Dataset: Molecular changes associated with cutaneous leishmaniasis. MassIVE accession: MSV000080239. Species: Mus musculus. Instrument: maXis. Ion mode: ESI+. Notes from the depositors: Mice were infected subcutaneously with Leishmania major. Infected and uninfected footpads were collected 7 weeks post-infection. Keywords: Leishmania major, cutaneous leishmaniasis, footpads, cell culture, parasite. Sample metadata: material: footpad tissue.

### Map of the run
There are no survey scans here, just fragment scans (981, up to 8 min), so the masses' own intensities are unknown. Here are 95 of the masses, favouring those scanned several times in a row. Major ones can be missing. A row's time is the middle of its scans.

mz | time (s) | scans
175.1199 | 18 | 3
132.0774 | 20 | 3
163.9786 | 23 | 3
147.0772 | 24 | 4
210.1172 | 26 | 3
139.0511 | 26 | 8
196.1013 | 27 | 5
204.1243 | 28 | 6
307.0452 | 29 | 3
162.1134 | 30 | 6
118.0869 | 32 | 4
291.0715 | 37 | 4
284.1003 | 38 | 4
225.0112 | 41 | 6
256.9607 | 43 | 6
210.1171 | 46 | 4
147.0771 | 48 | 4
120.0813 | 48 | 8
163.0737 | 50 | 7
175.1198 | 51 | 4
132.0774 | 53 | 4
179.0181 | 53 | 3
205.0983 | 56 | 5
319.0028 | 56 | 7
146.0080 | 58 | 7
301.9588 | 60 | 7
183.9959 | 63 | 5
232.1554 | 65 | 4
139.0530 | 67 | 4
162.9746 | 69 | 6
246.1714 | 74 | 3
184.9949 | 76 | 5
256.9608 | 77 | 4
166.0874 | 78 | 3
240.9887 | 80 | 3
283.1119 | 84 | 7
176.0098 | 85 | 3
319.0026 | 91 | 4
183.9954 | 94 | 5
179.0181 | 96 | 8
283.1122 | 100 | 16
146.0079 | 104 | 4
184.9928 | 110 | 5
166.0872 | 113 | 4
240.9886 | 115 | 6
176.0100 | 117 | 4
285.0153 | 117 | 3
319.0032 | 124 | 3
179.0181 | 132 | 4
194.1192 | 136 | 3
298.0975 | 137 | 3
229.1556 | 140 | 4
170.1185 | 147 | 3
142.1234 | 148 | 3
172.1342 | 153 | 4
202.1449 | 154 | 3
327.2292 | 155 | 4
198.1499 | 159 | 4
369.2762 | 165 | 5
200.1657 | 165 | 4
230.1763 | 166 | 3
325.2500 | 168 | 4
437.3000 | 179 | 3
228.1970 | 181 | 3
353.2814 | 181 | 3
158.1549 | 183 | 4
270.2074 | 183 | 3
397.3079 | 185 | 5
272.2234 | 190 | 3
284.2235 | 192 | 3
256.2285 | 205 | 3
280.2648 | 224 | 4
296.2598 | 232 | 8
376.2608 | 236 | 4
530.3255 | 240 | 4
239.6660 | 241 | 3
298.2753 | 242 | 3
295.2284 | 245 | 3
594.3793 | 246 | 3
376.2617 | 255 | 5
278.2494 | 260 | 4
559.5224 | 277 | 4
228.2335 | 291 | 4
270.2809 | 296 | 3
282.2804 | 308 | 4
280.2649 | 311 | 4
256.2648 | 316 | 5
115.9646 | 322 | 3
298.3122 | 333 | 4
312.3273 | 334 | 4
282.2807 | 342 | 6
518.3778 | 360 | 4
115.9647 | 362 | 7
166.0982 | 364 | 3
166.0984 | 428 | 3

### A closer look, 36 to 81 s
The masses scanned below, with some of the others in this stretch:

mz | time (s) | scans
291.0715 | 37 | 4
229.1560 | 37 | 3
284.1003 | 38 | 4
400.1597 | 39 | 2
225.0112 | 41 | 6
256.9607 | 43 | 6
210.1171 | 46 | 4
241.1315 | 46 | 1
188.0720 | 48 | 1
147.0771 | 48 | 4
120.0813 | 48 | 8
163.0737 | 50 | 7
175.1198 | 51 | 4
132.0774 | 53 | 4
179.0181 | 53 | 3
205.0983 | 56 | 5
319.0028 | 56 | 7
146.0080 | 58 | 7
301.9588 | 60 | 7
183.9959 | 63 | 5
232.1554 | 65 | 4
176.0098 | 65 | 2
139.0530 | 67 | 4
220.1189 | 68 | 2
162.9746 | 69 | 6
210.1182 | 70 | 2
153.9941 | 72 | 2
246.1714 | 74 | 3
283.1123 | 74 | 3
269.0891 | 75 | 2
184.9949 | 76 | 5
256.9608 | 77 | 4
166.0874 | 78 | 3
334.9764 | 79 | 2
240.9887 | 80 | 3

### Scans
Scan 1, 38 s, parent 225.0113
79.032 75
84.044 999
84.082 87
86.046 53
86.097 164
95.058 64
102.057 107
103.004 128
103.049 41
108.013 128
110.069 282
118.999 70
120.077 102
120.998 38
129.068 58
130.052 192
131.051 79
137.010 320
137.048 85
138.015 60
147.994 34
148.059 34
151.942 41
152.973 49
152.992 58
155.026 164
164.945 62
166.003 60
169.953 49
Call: Formula: undetermined. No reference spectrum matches.

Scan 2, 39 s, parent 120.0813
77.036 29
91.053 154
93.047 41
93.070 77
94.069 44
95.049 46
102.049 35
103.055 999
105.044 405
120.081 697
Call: Ion formula C8H10N+; adduct and structure open.
Peaks: 91.053 C7H7+; 93.070 C7H9+; 103.055 C8H7+; 120.081 C8H10N+ precursor

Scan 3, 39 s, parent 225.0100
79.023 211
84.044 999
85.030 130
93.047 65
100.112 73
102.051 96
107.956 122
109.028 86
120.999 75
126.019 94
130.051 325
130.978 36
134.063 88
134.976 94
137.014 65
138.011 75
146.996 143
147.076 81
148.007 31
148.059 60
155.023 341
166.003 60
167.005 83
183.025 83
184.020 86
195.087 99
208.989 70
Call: Fragments with one fitting formula: 85.030 C4H5O2+. Formula: undetermined. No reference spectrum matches.

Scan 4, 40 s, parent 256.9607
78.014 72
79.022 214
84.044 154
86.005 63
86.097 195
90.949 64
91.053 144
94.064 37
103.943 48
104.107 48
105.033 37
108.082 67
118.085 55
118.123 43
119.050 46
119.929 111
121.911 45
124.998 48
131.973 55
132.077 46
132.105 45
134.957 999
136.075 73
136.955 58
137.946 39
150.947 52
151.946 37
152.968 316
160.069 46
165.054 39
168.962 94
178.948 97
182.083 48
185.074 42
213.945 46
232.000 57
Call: Reads as inorganic or metal-containing ion. A better scan would help confirm this.

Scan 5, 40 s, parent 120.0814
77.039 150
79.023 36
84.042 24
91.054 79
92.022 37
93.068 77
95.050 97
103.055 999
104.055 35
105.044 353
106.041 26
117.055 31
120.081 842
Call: Ion formula C8H10N+; adduct and structure open. A better scan would help confirm this.
Peaks: 77.039 C6H5+; 91.054 C7H7+; 103.055 C8H7+; 120.081 C8H10N+ precursor

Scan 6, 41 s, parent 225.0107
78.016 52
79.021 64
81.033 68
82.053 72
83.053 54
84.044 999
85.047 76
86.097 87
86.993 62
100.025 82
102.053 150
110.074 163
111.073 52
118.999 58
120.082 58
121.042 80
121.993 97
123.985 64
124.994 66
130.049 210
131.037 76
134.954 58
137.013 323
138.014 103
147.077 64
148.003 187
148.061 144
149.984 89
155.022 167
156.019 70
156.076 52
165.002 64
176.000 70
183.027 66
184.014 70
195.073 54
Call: Formula candidates: C7H10KN2O2S+, score 0.23. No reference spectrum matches.

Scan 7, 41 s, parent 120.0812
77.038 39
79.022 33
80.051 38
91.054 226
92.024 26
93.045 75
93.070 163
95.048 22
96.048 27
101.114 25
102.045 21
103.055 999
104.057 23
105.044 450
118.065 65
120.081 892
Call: Ion formula C8H10N+; adduct and structure open.
Peaks: 91.054 C7H7+; 93.070 C7H9+; 103.055 C8H7+; 120.081 C8H10N+ precursor

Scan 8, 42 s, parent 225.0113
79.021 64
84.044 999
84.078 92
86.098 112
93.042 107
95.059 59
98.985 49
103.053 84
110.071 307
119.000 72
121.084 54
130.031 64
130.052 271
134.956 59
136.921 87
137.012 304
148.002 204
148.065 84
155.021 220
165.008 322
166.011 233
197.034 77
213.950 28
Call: Formula candidates: C7H10KN2O2S+, score 0.29. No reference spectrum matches.

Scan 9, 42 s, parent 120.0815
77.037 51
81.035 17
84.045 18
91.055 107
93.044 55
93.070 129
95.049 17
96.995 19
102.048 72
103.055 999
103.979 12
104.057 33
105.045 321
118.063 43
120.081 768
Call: Ion formula C8H10N+; adduct and structure open.
Peaks: 77.037 C6H5+; 91.055 C7H7+; 93.070 C7H9+; 103.055 C8H7+; 120.081 C8H10N+ precursor

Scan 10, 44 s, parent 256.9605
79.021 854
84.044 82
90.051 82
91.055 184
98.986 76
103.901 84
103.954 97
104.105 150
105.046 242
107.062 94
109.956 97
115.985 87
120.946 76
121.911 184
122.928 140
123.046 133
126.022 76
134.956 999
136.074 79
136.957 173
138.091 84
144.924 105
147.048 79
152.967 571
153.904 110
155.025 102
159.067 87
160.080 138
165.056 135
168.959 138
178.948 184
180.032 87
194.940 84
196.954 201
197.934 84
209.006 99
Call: Reads as inorganic or metal-containing ion. A better scan would help confirm this.

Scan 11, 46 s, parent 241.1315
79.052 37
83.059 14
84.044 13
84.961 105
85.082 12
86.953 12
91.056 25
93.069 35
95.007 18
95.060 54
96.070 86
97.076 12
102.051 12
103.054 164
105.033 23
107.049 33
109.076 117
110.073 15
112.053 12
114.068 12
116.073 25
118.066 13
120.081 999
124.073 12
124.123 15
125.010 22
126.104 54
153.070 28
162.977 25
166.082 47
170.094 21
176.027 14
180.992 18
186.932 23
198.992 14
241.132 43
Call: Formula candidates: C15H17N2O+, score 0.18. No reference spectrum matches.

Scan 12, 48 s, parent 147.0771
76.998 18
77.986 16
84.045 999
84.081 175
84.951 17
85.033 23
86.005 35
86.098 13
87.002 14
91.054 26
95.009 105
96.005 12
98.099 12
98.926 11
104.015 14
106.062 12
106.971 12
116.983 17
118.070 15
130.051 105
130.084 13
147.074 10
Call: [M+H]+ of C5H10N2O3, probably Glutamine, NC(=O)CCC(N)C(=O)O. A better scan would help confirm this.
Peaks: 84.045 C4H6NO+; 130.051 C5H8NO3+
Possible structures for C5H10N2O3 [M+H]+ (probability): Glutamine, NC(=O)CCC(N)C(=O)O (0.85); other (0.15)

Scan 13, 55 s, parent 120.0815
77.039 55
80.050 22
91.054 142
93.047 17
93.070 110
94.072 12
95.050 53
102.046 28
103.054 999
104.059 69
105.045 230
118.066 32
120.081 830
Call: Ion formula C8H10N+; adduct and structure open.
Peaks: 77.039 C6H5+; 91.054 C7H7+; 93.070 C7H9+; 103.054 C8H7+; 120.081 C8H10N+ precursor

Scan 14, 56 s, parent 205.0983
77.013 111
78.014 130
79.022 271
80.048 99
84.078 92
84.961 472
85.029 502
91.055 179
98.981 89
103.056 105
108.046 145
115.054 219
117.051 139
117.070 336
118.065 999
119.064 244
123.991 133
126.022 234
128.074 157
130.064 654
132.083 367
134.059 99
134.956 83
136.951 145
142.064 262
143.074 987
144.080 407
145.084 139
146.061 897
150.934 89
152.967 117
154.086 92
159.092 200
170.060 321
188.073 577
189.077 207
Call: Ion formula C11H13N2O2+; adduct and structure open.
Peaks: 77.013 C4HN2+; 80.048 C5H6N+; 85.029 C4H5O2+; 91.055 C7H7+; 108.046 C6H6NO+; 115.054 C9H7+; 117.070 C9H9+; 118.065 C8H8N+; 130.064 C9H8N+; 134.059 C8H8NO+; 142.064 C10H8N+; 146.061 C9H8NO+; 159.092 C10H11N2+; 170.060 C11H8NO+; 188.073 C11H10NO2+
Possible structures for C11H12N2O2 [M+H]+ (probability): Tryptophan, NC(Cc1c[nH]c2ccccc12)C(=O)O (0.21); other (0.79)

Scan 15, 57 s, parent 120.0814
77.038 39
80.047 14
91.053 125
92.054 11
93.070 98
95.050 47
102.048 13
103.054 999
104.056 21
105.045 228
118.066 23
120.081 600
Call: Ion formula C8H10N+; adduct and structure open.
Peaks: 91.053 C7H7+; 93.070 C7H9+; 103.054 C8H7+; 120.081 C8H10N+ precursor

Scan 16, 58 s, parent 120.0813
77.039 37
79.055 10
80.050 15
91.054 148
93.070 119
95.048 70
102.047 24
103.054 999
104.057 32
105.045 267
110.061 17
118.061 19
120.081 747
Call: Ion formula C8H10N+; adduct and structure open.
Peaks: 91.054 C7H7+; 93.070 C7H9+; 103.054 C8H7+; 120.081 C8H10N+ precursor

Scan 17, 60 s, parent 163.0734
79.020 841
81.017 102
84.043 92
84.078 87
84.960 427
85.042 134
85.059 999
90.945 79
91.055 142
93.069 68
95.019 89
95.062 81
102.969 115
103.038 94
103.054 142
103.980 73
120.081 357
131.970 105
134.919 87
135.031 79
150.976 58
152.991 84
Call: Losses from the precursor: C2H4O2 to 103.054. Fragments with one fitting formula: 95.062 C5H7N2+. Formula: undetermined. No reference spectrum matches.

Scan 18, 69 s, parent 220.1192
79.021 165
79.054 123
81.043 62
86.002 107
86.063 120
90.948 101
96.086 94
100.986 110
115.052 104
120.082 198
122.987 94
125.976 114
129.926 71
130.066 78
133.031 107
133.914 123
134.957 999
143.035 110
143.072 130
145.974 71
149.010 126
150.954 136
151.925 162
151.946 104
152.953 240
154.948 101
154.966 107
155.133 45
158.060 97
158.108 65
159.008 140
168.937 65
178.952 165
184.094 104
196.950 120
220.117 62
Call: Tentative composition C9H18NO5+. A better scan would help confirm this. Much of the strong signal is not assigned to this ion.

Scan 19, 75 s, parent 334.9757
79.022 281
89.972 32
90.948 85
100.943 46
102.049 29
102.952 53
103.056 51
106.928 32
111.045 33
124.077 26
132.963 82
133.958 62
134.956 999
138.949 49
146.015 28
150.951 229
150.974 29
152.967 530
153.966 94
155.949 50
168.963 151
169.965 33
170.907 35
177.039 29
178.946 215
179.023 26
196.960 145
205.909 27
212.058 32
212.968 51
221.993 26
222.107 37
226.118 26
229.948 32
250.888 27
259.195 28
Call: Reads as inorganic or metal-containing ion.

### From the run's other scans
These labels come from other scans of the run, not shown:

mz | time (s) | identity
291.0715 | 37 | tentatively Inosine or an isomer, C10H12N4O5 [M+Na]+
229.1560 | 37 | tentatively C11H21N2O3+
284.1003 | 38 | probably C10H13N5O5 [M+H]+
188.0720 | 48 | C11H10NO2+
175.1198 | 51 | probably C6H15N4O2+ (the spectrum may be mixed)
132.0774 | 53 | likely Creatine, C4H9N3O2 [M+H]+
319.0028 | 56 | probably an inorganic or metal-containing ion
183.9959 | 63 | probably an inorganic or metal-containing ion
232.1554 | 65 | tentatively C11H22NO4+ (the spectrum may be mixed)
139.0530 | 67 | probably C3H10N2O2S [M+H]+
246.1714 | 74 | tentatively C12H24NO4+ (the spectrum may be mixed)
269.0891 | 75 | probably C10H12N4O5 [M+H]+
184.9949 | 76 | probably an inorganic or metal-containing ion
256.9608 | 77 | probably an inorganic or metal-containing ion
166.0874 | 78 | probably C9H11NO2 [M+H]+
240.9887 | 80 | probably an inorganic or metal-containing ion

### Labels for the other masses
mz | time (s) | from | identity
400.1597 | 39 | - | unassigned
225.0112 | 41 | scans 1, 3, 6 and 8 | unassigned
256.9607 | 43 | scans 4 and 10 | probably an inorganic or metal-containing ion
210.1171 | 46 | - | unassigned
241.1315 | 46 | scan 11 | unassigned
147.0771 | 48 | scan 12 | likely Glutamine, C5H10N2O3 [M+H]+
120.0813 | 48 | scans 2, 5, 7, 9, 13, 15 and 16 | C8H10N+
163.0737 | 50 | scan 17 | unassigned
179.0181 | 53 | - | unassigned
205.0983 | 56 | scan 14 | C11H13N2O2+
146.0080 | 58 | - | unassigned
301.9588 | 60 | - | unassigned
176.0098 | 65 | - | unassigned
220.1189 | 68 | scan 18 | tentatively C9H18NO5+ (the spectrum may be mixed)
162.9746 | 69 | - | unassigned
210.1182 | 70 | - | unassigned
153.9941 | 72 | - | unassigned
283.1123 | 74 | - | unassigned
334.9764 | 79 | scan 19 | probably an inorganic or metal-containing ion